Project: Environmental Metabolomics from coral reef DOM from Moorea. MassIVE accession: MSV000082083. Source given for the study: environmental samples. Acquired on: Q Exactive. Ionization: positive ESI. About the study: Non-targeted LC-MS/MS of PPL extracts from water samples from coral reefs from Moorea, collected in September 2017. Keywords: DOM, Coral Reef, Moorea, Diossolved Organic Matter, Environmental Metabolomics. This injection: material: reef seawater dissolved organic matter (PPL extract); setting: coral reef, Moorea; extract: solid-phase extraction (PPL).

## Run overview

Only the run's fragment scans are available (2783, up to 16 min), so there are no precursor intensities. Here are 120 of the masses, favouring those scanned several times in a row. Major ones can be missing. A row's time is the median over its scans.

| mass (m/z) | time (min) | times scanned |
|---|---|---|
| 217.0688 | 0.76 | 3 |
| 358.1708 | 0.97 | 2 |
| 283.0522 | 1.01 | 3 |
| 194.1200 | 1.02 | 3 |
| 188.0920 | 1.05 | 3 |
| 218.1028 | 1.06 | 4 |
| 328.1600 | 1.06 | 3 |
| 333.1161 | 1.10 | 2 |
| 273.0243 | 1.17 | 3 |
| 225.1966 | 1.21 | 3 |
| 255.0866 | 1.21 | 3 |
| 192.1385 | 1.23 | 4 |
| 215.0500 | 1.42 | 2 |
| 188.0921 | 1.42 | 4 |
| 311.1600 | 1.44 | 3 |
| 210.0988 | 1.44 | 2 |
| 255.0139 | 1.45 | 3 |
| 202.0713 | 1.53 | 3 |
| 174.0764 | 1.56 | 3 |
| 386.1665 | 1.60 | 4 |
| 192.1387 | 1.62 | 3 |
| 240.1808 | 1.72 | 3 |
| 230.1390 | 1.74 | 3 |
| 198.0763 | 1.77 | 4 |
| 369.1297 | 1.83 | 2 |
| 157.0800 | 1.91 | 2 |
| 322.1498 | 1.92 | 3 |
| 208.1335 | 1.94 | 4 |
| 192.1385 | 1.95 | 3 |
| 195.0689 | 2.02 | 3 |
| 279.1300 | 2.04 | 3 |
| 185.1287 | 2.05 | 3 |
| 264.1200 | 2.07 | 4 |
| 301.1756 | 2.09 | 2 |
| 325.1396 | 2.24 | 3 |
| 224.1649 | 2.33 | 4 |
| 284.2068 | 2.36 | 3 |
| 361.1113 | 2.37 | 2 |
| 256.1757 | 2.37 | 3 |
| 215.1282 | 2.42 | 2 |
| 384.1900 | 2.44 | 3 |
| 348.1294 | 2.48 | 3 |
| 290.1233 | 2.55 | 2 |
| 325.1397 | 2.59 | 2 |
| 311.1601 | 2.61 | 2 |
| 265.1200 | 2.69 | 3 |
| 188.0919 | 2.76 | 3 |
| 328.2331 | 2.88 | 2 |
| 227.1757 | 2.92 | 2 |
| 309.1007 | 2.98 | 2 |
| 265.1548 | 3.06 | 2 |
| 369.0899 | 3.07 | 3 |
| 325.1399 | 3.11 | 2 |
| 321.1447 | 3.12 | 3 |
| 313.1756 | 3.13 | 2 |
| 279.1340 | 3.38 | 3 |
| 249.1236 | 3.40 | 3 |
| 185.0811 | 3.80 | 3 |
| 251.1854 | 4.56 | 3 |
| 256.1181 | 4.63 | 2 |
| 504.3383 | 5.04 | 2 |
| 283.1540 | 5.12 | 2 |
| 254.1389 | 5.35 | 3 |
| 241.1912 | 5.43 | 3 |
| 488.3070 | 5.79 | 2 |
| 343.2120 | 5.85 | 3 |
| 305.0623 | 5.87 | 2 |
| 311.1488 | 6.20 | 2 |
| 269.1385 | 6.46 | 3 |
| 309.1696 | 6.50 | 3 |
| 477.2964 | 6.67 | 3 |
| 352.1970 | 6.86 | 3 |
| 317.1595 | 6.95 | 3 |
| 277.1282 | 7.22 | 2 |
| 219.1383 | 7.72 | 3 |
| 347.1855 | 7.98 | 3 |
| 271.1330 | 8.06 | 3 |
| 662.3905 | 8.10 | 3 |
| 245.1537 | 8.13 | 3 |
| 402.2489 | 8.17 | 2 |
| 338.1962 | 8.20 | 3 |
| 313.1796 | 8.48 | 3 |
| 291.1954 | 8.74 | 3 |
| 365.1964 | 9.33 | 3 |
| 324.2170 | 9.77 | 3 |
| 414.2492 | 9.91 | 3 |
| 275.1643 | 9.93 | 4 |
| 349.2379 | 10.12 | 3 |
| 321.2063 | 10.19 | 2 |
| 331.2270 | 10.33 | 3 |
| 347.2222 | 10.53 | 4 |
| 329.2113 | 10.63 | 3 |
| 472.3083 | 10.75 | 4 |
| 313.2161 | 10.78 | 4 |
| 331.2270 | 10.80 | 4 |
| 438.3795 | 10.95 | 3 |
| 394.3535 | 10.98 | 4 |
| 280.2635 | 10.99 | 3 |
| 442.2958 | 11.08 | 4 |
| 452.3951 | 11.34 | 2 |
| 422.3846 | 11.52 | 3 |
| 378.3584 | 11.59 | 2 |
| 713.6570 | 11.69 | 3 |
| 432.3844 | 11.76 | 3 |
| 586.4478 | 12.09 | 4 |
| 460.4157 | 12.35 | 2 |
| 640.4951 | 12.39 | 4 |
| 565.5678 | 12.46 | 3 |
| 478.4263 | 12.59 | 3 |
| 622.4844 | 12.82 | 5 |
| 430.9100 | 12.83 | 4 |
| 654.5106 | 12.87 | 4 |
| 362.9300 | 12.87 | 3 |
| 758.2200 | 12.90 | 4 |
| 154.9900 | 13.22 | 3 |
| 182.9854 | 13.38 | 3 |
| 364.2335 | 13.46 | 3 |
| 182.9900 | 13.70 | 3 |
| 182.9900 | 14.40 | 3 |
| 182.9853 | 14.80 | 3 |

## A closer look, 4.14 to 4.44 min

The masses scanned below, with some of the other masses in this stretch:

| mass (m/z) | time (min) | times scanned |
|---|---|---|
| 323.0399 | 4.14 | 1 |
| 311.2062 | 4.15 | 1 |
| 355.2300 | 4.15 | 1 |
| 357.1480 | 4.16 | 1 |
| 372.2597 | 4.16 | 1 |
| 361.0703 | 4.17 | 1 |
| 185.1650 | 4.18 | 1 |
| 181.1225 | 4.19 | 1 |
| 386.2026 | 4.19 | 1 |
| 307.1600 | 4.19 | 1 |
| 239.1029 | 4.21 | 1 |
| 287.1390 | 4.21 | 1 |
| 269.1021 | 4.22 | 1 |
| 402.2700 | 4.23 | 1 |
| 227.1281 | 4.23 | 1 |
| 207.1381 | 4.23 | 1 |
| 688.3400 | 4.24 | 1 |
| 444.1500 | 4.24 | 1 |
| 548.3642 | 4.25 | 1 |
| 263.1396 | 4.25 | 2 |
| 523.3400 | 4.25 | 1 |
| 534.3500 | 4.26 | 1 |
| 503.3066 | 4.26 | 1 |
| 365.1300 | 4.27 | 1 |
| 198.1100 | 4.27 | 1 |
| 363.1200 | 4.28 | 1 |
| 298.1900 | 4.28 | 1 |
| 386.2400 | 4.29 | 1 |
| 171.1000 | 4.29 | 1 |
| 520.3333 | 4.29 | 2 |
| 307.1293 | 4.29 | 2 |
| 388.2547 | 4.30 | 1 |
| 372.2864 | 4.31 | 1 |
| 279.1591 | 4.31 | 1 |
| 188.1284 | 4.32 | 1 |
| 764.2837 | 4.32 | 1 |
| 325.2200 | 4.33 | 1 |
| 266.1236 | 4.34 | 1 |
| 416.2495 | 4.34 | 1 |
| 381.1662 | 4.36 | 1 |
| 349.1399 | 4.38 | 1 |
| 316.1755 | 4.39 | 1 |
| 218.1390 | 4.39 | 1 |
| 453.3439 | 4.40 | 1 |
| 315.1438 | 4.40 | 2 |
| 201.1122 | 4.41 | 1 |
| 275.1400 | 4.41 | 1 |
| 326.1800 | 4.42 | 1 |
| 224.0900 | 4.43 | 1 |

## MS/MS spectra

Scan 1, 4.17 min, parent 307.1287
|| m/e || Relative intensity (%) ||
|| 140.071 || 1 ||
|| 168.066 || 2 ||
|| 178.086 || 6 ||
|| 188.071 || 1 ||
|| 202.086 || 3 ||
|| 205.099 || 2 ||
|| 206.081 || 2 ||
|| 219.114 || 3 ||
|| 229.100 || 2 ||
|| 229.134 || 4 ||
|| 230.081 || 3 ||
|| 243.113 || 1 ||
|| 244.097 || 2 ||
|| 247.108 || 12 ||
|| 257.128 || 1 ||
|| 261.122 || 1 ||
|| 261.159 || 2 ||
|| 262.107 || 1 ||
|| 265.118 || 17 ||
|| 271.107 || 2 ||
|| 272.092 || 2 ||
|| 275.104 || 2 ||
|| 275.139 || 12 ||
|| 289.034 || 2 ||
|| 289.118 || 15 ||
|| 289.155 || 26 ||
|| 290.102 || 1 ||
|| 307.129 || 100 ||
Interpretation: Ion formula probably C15H19N2O5+. (p = 0.75).
Peak formulas, by exact mass:
307.129 = C15H19N2O5+ (precursor)
290.102 = C15H16NO5+ loss of NH3
289.118 = C15H17N2O4+ loss of H2O
272.092 = C15H14NO4+ loss of H2O + NH3
265.118 = C13H17N2O4+ loss of C2H2O
262.107 = C14H16NO4+ loss of CH3NO
247.108 = C13H15N2O3+ loss of C2H4O2
244.097 = C14H14NO3+ loss of CH5NO2
243.113 = C14H15N2O2+ loss of CH2O2 + H2O
230.081 = C13H12NO3+ loss of C2H7NO2
229.134 = C14H17N2O+ loss of CH2O4
206.081 = C11H12NO3+ loss of C4H7NO2
202.086 = C12H12NO2+ loss of C3H7NO3
188.071 = C11H10NO2+ loss of C4H9NO3
178.086 = C10H12NO2+ loss of C5H7NO3
168.066 = C8H10NO3+ loss of C7H9NO2
140.071 = C7H10NO2+ loss of C8H9NO3

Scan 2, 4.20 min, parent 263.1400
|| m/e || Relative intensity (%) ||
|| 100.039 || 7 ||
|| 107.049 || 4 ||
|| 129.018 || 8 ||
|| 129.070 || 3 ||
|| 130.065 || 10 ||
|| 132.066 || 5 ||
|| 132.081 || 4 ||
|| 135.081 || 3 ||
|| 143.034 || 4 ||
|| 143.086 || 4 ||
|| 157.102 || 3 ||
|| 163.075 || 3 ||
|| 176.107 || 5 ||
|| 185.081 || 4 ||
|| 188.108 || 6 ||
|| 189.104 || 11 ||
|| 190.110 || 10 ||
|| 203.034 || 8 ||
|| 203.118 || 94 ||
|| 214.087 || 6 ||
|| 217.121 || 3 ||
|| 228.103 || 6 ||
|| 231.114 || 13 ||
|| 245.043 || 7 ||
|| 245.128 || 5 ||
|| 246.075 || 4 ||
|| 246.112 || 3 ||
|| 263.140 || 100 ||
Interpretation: Likely formula C14H18N2O3 ([M+H]+, ion C14H19N2O3+). (p = 0.91).
Peak formulas, by exact mass:
263.140 = C14H19N2O3+ (precursor)
231.114 = C13H15N2O2+ loss of CH4O
228.103 = C14H14NO2+ loss of H2O + NH3
214.087 = C13H12NO2+
203.118 = C12H15N2O+ loss of C2H4O2
190.110 = C11H14N2O+•
188.108 = C12H14NO+ loss of C2H5NO2
176.107 = C11H14NO+ loss of C3H5NO2
143.086 = C11H11+ loss of C3H8N2O3
132.081 = C9H10N+ loss of C5H9NO3
132.066 = C5H10NO3+ loss of C9H9N
130.065 = C9H8N+ loss of C5H11NO3
107.049 = C7H7O+ loss of C7H12N2O2
100.039 = C4H6NO2+ loss of C10H13NO

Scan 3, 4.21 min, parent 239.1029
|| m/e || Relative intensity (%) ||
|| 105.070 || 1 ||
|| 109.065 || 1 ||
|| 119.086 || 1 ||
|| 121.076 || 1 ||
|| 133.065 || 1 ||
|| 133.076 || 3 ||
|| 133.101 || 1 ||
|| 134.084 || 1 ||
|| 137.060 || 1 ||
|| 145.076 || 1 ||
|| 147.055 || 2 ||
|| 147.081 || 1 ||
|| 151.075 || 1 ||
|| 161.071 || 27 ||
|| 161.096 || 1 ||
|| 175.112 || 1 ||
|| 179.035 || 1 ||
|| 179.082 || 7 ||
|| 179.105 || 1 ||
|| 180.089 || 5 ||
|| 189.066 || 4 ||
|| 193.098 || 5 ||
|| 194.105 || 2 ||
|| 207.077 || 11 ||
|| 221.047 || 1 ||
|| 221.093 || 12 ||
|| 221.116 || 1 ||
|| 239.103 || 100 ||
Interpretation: Likely formula C11H14N2O4 ([M+H]+, ion C11H15N2O4+). (p = 0.98).
Peak formulas, by exact mass:
239.103 = C11H15N2O4+ (precursor)
221.093 = C11H13N2O3+ loss of H2O
207.077 = C10H11N2O3+ loss of CH4O
193.098 = C10H13N2O2+ loss of CH2O2
189.066 = C10H9N2O2+
180.089 = C9H12N2O2+•
179.082 = C9H11N2O2+ loss of C2H4O2
161.071 = C9H9N2O+ loss of C2H6O3
147.055 = C8H7N2O+ loss of C3H8O3
145.076 = C9H9N2+ loss of C2H6O4
133.076 = C8H9N2+ loss of C3H6O4
Structure candidates for C11H14N2O4 [M+H]+, most likely first:
0.17 3-[5-(3-methoxy-3-oxopropyl)pyrazin-2-yl]propanoic acid, COC(=O)CCc1cnc(CCC(=O)O)cn1
0.83 something else

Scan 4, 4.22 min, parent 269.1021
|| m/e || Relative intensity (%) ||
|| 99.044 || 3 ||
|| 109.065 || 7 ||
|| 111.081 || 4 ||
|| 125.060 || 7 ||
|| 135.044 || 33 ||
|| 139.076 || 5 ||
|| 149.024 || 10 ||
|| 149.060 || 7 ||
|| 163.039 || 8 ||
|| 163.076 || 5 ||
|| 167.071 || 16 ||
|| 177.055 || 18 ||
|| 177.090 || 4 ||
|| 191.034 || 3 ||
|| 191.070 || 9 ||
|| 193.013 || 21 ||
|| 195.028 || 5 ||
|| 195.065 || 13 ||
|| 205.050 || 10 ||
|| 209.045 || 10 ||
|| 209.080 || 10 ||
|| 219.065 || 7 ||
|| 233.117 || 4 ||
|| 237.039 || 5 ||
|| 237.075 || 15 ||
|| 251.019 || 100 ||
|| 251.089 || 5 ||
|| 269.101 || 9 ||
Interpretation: Composition C13H17O6+; not identified further.

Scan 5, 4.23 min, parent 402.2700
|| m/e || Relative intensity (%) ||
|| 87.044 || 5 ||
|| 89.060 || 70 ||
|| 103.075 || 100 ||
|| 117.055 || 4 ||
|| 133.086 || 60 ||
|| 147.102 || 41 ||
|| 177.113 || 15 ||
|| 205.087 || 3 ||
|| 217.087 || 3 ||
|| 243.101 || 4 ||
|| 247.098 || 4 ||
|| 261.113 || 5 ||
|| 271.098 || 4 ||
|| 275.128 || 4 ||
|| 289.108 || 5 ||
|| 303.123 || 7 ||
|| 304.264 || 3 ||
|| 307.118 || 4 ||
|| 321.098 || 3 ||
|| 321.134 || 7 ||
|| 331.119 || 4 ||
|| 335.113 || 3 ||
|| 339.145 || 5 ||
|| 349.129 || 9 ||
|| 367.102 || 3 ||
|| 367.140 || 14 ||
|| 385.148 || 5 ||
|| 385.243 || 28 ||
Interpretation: [M+NH4]+ of C17H36O9; a weak lead is COCCOCCOCCOCCOCCOCCOCCOCCO or something close to it. (p = 0.52).
Peak formulas, by exact mass:
385.243 = C17H37O9+ loss of NH3
177.113 = C8H17O4+
147.102 = C7H15O3+
133.086 = C6H13O3+
103.075 = C5H11O2+
89.060 = C4H9O2+
87.044 = C4H7O2+
Structure candidates for C17H36O9 [M+NH4]+, most likely first:
0.35 COCCOCCOCCOCCOCCOCCOCCOCCO
0.65 something else

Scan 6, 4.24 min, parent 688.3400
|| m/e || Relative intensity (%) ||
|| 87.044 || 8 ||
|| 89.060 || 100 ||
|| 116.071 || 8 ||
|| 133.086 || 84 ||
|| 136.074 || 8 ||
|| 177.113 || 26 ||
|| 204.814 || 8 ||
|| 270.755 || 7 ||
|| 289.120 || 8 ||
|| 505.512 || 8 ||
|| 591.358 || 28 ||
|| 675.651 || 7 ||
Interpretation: Ion formula probably C26H58NO17S+. (p = 0.61).
Peak formulas, by exact mass:
591.358 = C26H55O14+ loss of H3NO3S
133.086 = C6H13O3+
89.060 = C4H9O2+
87.044 = C4H7O2+
Structure candidates for C26H54O17S [M+NH4]+, most likely first:
0.49 O=S(=O)(O)OCCOCCOCCOCCOCCOCCOCCOCCOCCOCCOCCOCCOCCO
0.51 something else

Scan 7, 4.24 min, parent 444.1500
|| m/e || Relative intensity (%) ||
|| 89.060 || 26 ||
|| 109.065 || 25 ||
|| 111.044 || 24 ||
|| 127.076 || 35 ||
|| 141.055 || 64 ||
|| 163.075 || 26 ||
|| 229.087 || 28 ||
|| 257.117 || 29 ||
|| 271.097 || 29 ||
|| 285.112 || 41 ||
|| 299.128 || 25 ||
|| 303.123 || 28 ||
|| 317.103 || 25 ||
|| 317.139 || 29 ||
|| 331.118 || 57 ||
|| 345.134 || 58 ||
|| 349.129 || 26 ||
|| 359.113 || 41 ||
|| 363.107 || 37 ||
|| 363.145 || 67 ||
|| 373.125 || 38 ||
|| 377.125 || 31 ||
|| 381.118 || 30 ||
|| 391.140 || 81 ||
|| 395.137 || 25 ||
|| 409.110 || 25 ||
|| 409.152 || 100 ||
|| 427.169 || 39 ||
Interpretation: Likely formula C19H22O11 ([M+NH4]+, ion C19H26NO11+). (p = 0.90).
Peak formulas, by exact mass:
381.118 = C18H21O9+ loss of CH5NO2
363.107 = C18H19O8+
349.129 = C18H21O7+ loss of CH5NO4
331.118 = C18H19O6+
317.139 = C18H21O5+ loss of CH5NO6
317.103 = C17H17O6+
303.123 = C17H19O5+ loss of C2H7NO6
299.128 = C18H19O4+
285.112 = C17H17O4+
271.097 = C16H15O4+
257.117 = C16H17O3+ loss of C3H9NO8
229.087 = C14H13O3+
163.075 = C10H11O2+
141.055 = C7H9O3+
127.076 = C7H11O2+
111.044 = C6H7O2+
109.065 = C7H9O+
89.060 = C4H9O2+

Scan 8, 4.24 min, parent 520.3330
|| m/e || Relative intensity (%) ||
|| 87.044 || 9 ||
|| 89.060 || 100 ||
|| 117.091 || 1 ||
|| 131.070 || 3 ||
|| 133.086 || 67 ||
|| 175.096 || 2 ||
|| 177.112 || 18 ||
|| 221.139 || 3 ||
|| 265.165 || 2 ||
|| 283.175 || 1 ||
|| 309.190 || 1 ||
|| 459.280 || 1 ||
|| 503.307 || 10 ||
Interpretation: [M+NH4]+, C22H46O12, OCCOCCOCCOCCOCCOCCOCCOCCOCCOCCOCCO, undecaethylene glycol [level 2]. Compound class: Organic oxygen compounds > Organooxygen compounds.
Peak formulas, by exact mass:
503.307 = C22H47O12+ loss of NH3
221.139 = C10H21O5+ from *CCOCCOCCOCCOCCO
177.112 = C8H17O4+ from *CCOCCOCCOCCO
175.096 = C8H15O4+
133.086 = C6H13O3+ from *CCOCCOCCO
131.070 = C6H11O3+
89.060 = C4H9O2+ from *CCOCCO
87.044 = C4H7O2+

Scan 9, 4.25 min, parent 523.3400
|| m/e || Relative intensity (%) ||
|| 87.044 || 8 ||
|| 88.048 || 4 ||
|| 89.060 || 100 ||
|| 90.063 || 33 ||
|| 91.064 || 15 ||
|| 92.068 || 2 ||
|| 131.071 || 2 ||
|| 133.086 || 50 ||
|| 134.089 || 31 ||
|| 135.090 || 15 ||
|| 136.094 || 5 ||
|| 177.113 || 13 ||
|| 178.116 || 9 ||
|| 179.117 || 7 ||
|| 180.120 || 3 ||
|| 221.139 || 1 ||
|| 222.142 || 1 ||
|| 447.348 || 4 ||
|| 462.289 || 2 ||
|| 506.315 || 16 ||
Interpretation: Fragments with one fitting formula: 133.086 C6H13O3+, 89.060 C4H9O2+, 87.044 C4H7O2+. Often a marker: 133.086 (polyethylene glycol unit), 89.060 (polyethylene glycol unit); isomers are possible.

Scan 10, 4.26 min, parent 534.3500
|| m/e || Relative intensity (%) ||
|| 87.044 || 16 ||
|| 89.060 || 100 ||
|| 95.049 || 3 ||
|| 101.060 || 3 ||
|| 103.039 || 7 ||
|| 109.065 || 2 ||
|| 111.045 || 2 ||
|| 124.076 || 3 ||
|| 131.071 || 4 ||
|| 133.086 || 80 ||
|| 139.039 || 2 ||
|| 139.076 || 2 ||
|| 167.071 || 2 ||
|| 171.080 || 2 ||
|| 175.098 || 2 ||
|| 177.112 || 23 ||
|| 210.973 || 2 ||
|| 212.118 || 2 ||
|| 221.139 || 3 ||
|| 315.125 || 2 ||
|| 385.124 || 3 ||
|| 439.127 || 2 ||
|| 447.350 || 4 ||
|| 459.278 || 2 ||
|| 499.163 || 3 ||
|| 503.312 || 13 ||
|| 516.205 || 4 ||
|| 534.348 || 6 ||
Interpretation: Likely formula C23H48O12 ([M+NH4]+, ion C23H52NO12+). (p = 0.95). Likely class: Organooxygen compounds.
Peak formulas, by exact mass:
534.348 = C23H52NO12+ (precursor)
177.112 = C8H17O4+
133.086 = C6H13O3+
131.071 = C6H11O3+
103.039 = C4H7O3+
89.060 = C4H9O2+
87.044 = C4H7O2+

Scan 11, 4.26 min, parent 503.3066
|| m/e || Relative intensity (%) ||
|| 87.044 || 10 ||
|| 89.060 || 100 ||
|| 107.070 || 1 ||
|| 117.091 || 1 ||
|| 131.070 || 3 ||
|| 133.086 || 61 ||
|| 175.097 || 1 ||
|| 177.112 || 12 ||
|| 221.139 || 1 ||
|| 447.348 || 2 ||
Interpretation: Elutes with scan 8, and the two masses fit one molecule, C22H46O12, as [M+NH4]+ there and [M+H]+ here. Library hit: undecaethylene glycol; C22H46O12; [M+H]+; OCCOCCOCCOCCOCCOCCOCCOCCOCCOCCOCCO. Class: Organic oxygen compounds / Organooxygen compounds.
Peak formulas, by exact mass:
221.139 = C10H21O5+ from *CCOCCOCCOCCOCCO
177.112 = C8H17O4+ from *CCOCCOCCOCCO
175.097 = C8H15O4+
133.086 = C6H13O3+ from *CCOCCOCCO
131.070 = C6H11O3+
117.091 = C6H13O2+
107.070 = C4H11O3+ from *OCCOCCO
89.060 = C4H9O2+ from *CCOCCO
87.044 = C4H7O2+

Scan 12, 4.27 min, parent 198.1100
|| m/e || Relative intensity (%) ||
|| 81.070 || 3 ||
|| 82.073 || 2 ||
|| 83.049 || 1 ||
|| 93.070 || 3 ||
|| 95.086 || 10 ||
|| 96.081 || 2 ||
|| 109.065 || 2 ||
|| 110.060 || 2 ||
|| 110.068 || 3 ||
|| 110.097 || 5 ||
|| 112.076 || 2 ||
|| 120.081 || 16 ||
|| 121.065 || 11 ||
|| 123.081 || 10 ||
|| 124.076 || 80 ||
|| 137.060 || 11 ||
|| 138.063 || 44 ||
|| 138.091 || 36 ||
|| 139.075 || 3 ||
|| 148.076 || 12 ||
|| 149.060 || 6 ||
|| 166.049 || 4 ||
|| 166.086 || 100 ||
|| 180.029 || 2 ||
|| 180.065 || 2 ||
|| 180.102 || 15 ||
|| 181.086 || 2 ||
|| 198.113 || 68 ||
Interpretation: Likely formula C10H15NO3 ([M+H]+, ion C10H16NO3+). (p = 0.80).
Peak formulas, by exact mass:
198.113 = C10H16NO3+ (precursor)
180.102 = C10H14NO2+ loss of H2O
166.086 = C9H12NO2+ loss of CH4O
149.060 = C9H9O2+
148.076 = C9H10NO+
138.091 = C8H12NO+ loss of C2H4O2
137.060 = C8H9O2+ loss of C2H7NO
124.076 = C7H10NO+ loss of C3H6O2
123.081 = C8H11O+ loss of C2H5NO2
121.065 = C8H9O+ loss of C2H7NO2
120.081 = C8H10N+ loss of C2H6O3
110.097 = C7H12N+ loss of C3H4O3
95.086 = C7H11+ loss of C3H5NO3

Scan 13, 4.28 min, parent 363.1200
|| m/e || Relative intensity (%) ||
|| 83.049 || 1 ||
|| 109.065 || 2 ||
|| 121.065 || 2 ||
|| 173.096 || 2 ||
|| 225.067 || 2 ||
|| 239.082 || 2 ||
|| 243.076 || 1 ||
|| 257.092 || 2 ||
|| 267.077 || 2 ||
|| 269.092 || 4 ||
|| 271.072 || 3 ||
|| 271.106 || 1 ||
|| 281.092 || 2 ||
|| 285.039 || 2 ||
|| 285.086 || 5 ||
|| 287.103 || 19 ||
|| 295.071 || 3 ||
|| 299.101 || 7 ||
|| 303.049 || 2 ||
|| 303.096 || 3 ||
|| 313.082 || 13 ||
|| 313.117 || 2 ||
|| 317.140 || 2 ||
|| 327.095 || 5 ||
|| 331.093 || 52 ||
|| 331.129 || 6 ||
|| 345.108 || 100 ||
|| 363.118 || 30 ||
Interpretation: Losses from the precursor: H2O to 345.108, CH4O to 331.093. Formula candidates: C17H19N2O7+, score 0.30.

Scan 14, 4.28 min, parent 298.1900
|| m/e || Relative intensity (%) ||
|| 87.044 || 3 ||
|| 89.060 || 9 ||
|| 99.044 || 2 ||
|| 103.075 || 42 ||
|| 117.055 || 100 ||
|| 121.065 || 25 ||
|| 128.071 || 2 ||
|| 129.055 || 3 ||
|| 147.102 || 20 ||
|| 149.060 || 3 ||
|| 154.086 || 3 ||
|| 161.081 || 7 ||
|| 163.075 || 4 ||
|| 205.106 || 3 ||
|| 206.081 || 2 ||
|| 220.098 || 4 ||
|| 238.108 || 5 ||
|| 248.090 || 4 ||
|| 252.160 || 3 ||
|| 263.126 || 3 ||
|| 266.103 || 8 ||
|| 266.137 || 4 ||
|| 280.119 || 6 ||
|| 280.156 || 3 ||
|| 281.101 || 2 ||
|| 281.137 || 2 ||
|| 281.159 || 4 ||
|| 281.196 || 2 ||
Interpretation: Fragments with one fitting formula: 147.102 C7H15O3+, 121.065 C8H9O+, 103.075 C5H11O2+, 89.060 C4H9O2+.

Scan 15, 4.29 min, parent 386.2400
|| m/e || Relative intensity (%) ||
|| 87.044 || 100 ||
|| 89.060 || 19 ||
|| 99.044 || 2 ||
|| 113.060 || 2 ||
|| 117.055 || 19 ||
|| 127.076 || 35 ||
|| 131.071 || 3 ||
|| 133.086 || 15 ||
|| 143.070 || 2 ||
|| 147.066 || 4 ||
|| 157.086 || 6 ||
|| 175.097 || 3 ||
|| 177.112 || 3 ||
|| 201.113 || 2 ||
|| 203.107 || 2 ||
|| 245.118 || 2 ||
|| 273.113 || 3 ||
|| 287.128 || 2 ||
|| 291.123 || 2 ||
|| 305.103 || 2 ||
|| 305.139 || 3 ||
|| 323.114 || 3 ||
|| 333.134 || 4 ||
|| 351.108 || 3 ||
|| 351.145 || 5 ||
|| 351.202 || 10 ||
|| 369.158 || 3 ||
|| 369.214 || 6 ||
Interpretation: Likely formula C16H32O9 ([M+NH4]+, ion C16H36NO9+). (p = 0.89).
Peak formulas, by exact mass:
351.202 = C16H31O8+ loss of H2O + NH3
157.086 = C8H13O3+
147.066 = C6H11O4+
133.086 = C6H13O3+
127.076 = C7H11O2+
117.055 = C5H9O3+
89.060 = C4H9O2+
87.044 = C4H7O2+

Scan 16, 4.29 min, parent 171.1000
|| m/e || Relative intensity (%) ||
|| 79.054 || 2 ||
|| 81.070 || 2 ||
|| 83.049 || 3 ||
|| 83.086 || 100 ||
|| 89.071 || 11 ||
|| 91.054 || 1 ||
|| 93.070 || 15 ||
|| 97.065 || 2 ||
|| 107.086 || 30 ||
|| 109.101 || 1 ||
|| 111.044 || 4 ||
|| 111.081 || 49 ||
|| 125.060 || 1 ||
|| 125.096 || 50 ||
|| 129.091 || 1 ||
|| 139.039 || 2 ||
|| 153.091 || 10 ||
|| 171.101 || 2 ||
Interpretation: Likely formula C9H14O3 ([M+H]+, ion C9H15O3+). (p = 0.78).
Peak formulas, by exact mass:
171.101 = C9H15O3+ (precursor)
153.091 = C9H13O2+ loss of H2O
125.096 = C8H13O+ loss of CH2O2
111.081 = C7H11O+ loss of C2H4O2
107.086 = C8H11+ loss of CH2O2 + H2O
93.070 = C7H9+ loss of C2H6O3
83.086 = C6H11+ loss of C3H4O3

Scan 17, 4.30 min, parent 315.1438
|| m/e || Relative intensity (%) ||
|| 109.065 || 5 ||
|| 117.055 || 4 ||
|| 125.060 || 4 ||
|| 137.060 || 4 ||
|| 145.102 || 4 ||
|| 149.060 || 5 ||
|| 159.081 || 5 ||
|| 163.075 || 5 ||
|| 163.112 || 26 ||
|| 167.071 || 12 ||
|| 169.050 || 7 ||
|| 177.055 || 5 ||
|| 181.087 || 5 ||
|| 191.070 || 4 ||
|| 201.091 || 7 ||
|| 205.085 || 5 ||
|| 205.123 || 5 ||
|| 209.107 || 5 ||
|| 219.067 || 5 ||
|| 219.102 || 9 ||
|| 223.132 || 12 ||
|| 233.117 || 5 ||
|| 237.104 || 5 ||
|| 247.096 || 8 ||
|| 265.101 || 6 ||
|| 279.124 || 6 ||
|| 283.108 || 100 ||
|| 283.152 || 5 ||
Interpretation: Probably not a sample metabolite as such: calcium adduct ion, CaC9H27N2O7+. (p = 0.56)

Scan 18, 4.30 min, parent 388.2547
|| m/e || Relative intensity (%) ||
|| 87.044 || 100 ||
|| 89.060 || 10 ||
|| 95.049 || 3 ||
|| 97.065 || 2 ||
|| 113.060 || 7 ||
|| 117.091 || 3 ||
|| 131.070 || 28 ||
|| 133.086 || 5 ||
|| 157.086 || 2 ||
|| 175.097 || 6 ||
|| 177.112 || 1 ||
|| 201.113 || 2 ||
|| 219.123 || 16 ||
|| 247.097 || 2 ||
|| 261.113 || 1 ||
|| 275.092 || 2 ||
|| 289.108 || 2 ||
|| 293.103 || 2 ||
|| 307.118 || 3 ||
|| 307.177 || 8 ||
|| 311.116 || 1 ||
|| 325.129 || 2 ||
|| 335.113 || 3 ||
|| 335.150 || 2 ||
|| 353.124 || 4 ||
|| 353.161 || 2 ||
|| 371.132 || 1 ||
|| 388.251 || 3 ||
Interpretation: Tentatively Octaethylene glycol, OCCOCCOCCOCCOCCOCCOCCOCCO (C16H34O9, [M+NH4]+). (p = 0.55).
Peak formulas, by exact mass:
388.251 = C16H38NO9+ (precursor)
175.097 = C8H15O4+
133.086 = C6H13O3+
131.070 = C6H11O3+
113.060 = C6H9O2+
89.060 = C4H9O2+
87.044 = C4H7O2+
Structure candidates for C16H34O9 [M+NH4]+, most likely first:
0.55 Octaethylene glycol, OCCOCCOCCOCCOCCOCCOCCOCCO
0.45 something else

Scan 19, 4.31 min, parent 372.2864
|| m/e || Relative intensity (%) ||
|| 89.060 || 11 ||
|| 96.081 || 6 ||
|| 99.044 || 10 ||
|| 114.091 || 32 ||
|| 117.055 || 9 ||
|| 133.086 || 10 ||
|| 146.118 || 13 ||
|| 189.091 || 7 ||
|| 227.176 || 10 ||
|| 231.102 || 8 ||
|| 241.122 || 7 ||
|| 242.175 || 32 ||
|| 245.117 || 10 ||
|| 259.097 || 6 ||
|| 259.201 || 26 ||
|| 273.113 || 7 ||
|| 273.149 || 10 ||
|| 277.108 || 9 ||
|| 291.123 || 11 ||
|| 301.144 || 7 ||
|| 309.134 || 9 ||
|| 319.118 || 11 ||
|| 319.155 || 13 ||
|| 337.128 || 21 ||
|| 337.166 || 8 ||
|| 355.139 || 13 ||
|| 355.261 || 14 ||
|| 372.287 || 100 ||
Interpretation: Likely formula C19H37N3O4 ([M+H]+, ion C19H38N3O4+).

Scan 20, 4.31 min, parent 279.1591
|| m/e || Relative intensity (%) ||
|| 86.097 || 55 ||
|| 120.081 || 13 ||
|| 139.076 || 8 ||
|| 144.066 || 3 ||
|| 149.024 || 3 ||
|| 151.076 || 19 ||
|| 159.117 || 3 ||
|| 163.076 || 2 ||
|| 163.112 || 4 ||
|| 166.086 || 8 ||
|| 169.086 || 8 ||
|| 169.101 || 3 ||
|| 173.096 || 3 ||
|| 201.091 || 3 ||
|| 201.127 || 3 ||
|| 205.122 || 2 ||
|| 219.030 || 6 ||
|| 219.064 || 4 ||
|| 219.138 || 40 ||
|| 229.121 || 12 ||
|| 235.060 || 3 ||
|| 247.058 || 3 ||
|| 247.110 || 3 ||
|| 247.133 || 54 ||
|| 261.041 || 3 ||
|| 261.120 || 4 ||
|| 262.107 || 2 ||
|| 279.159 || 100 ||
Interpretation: Losses from the precursor: CH4O to 247.133, C2H4O2 to 219.138. Fragments with one fitting formula: 173.096 C12H13O+, 163.112 C11H15O+, 159.117 C12H15+, 151.076 C9H11O2+, 139.076 C8H11O2+, 120.081 C8H10N+, 86.097 C5H12N+. Often a marker: 120.081 (phenylalanine immonium), 86.097 (leucine or isoleucine immonium); isomers are possible.

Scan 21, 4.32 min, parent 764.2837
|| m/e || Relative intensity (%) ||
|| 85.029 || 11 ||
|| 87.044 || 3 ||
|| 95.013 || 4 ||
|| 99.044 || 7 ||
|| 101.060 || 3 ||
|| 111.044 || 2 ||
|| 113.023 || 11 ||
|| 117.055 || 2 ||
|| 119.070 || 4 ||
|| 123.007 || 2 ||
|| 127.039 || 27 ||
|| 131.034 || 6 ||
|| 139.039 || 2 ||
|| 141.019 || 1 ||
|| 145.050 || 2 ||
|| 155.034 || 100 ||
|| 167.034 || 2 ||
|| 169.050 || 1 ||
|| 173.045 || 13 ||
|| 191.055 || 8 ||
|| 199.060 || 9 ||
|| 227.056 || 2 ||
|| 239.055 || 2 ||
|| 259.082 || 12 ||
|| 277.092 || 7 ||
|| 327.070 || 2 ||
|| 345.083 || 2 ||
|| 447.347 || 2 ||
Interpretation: Fragments with one fitting formula: 173.045 C7H9O5+, 155.034 C7H7O4+, 131.034 C5H7O4+, 127.039 C6H7O3+, 113.023 C5H5O3+, 99.044 C5H7O2+, 85.029 C4H5O2+.

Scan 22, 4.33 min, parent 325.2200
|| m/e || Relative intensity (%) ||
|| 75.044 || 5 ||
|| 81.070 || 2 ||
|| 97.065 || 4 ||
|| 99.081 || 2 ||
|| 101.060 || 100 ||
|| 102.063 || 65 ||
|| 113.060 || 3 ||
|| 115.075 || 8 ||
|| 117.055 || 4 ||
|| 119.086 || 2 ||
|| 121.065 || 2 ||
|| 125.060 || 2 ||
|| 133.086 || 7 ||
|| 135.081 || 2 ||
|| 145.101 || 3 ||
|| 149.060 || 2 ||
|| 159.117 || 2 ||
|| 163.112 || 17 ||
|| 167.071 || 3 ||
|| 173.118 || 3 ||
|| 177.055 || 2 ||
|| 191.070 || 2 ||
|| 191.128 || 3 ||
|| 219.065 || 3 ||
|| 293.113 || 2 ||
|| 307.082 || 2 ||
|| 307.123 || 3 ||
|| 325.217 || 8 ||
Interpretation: Fragments with one fitting formula: 163.112 C11H15O+, 115.075 C6H11O2+, 101.060 C5H9O2+.

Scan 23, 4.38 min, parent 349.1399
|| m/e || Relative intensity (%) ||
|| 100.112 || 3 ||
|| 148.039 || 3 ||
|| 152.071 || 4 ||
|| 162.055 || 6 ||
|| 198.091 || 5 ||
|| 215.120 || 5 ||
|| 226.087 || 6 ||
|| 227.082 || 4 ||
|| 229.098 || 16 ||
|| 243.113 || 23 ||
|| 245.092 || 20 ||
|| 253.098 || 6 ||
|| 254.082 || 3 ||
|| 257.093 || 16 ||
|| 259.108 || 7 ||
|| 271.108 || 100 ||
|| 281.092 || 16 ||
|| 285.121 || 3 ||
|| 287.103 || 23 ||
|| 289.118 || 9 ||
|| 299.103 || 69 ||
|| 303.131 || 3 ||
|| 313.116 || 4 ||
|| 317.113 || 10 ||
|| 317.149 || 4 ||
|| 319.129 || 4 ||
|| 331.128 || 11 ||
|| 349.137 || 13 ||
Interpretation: Composition C17H21N2O6+; not identified further. (p = 1.00).
Peak formulas, by exact mass:
349.137 = C17H21N2O6+ (precursor)
317.113 = C16H17N2O5+ loss of CH4O
299.103 = C16H15N2O4+
289.118 = C15H17N2O4+ loss of C2H4O2
287.103 = C15H15N2O4+ loss of C2H6O2
281.092 = C16H13N2O3+
271.108 = C15H15N2O3+ loss of C2H6O3
259.108 = C14H15N2O3+ loss of C3H6O3
257.093 = C14H13N2O3+ loss of C3H8O3
253.098 = C15H13N2O2+
245.092 = C13H13N2O3+ loss of C4H8O3
243.113 = C14H15N2O2+ loss of C3H6O4
229.098 = C13H13N2O2+ loss of C4H8O4
227.082 = C13H11N2O2+ loss of C4H10O4
226.087 = C14H12NO2+ loss of C3H9NO4
198.091 = C13H12NO+ loss of C4H9NO5
162.055 = C9H8NO2+ loss of C8H13NO4

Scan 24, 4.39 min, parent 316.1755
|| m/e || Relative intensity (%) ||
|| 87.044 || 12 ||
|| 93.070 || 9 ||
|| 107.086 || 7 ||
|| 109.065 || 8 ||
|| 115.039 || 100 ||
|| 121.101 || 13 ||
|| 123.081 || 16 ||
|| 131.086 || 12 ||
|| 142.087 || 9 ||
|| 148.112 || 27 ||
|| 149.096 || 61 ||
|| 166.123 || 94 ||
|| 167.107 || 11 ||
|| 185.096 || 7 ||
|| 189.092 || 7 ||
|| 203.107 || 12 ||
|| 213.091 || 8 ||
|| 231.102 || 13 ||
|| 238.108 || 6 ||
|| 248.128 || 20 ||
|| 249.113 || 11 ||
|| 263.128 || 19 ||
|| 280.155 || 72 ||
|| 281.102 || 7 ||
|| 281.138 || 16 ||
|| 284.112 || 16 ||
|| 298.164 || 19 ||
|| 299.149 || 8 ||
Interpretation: Composition C15H26NO6+; not identified further. (p = 0.97).
Peak formulas, by exact mass:
299.149 = C15H23O6+ loss of NH3
298.164 = C15H24NO5+ loss of H2O
281.138 = C15H21O5+ loss of H2O + NH3
280.155 = C15H22NO4+ loss of 2 H2O
263.128 = C15H19O4+ loss of 2 H2O + NH3
249.113 = C14H17O4+
248.128 = C14H18NO3+
238.108 = C12H16NO4+
231.102 = C14H15O3+
213.091 = C14H13O2+
203.107 = C13H15O2+
189.092 = C12H13O2+
185.096 = C13H13O+
167.107 = C10H15O2+ loss of C5H11NO4
166.123 = C10H16NO+ loss of C5H10O5
149.096 = C10H13O+ loss of C5H13NO5
148.112 = C10H14N+ loss of C5H12O6
142.087 = C7H12NO2+ loss of C8H14O4
123.081 = C8H11O+ loss of C7H15NO5
121.101 = C9H13+ loss of C6H13NO6
115.039 = C5H7O3+
109.065 = C7H9O+
107.086 = C8H11+
93.070 = C7H9+
87.044 = C4H7O2+

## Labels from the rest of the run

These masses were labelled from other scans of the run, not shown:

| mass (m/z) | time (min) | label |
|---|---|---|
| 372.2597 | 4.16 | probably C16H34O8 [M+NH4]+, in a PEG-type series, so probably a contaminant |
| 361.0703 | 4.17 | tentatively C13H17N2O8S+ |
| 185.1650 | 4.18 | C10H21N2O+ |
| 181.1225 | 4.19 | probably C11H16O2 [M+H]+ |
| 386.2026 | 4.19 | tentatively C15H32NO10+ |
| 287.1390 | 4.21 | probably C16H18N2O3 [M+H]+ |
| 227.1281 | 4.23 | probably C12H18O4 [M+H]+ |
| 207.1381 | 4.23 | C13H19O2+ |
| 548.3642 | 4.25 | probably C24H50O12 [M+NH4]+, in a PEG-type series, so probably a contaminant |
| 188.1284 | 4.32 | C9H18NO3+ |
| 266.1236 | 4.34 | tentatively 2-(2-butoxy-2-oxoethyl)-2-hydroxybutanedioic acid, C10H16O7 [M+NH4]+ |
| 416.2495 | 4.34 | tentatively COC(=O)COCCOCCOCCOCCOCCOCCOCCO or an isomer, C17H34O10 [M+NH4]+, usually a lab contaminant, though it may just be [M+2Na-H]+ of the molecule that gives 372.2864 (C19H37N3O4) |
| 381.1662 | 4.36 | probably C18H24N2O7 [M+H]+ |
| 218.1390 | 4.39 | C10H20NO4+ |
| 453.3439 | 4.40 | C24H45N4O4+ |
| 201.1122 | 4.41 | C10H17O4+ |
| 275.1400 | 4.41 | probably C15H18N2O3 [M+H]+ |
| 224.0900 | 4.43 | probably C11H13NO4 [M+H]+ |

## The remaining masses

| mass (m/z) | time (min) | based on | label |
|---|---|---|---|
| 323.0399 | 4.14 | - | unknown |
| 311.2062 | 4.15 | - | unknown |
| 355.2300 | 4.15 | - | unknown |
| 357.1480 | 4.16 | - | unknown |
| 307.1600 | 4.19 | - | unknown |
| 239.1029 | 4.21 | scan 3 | probably C11H14N2O4 [M+H]+ |
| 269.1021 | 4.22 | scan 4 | probably C13H17O6+ |
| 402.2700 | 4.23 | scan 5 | tentatively COCCOCCOCCOCCOCCOCCOCCOCCO or an isomer, C17H36O9 [M+NH4]+, usually a lab contaminant |
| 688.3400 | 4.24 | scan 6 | tentatively C26H58NO17S+ |
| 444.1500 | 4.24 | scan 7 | probably C19H22O11 [M+NH4]+ |
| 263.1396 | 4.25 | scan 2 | probably C14H18N2O3 [M+H]+ |
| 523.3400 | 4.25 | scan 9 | unknown |
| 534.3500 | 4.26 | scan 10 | probably C23H48O12 [M+NH4]+, in a PEG-type series, so probably a contaminant |
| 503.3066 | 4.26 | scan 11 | putatively undecaethylene glycol, C22H46O12 [M+H]+, usually a lab contaminant |
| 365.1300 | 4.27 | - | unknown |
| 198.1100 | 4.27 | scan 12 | probably C10H15NO3 [M+H]+ |
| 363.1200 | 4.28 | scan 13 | unknown |
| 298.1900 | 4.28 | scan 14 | unknown |
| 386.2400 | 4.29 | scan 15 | probably C16H32O9 [M+NH4]+ |
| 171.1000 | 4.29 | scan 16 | probably C9H14O3 [M+H]+ |
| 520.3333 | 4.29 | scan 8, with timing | probably [M+NH4]+ of the molecule that gives 503.3066 (putatively undecaethylene glycol), usually a lab contaminant |
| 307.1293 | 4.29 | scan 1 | tentatively C15H19N2O5+ |
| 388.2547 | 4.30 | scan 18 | tentatively Octaethylene glycol, C16H34O9 [M+NH4]+, usually a lab contaminant |
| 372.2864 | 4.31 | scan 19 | probably C19H37N3O4 [M+H]+ |
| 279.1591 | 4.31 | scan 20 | unknown |
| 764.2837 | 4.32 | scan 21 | unknown |
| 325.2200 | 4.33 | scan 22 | unknown |
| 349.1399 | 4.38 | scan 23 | C17H21N2O6+ |
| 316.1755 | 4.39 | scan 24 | C15H26NO6+ |
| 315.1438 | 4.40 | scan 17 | probably a calcium adduct ion |
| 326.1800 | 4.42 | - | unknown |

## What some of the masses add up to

- At 4.26 min, 2 masses probably come from one molecule, putatively undecaethylene glycol (C22H46O12), usually a lab contaminant: 503.3066 [M+H]+ and 520.3333 [M+NH4]+.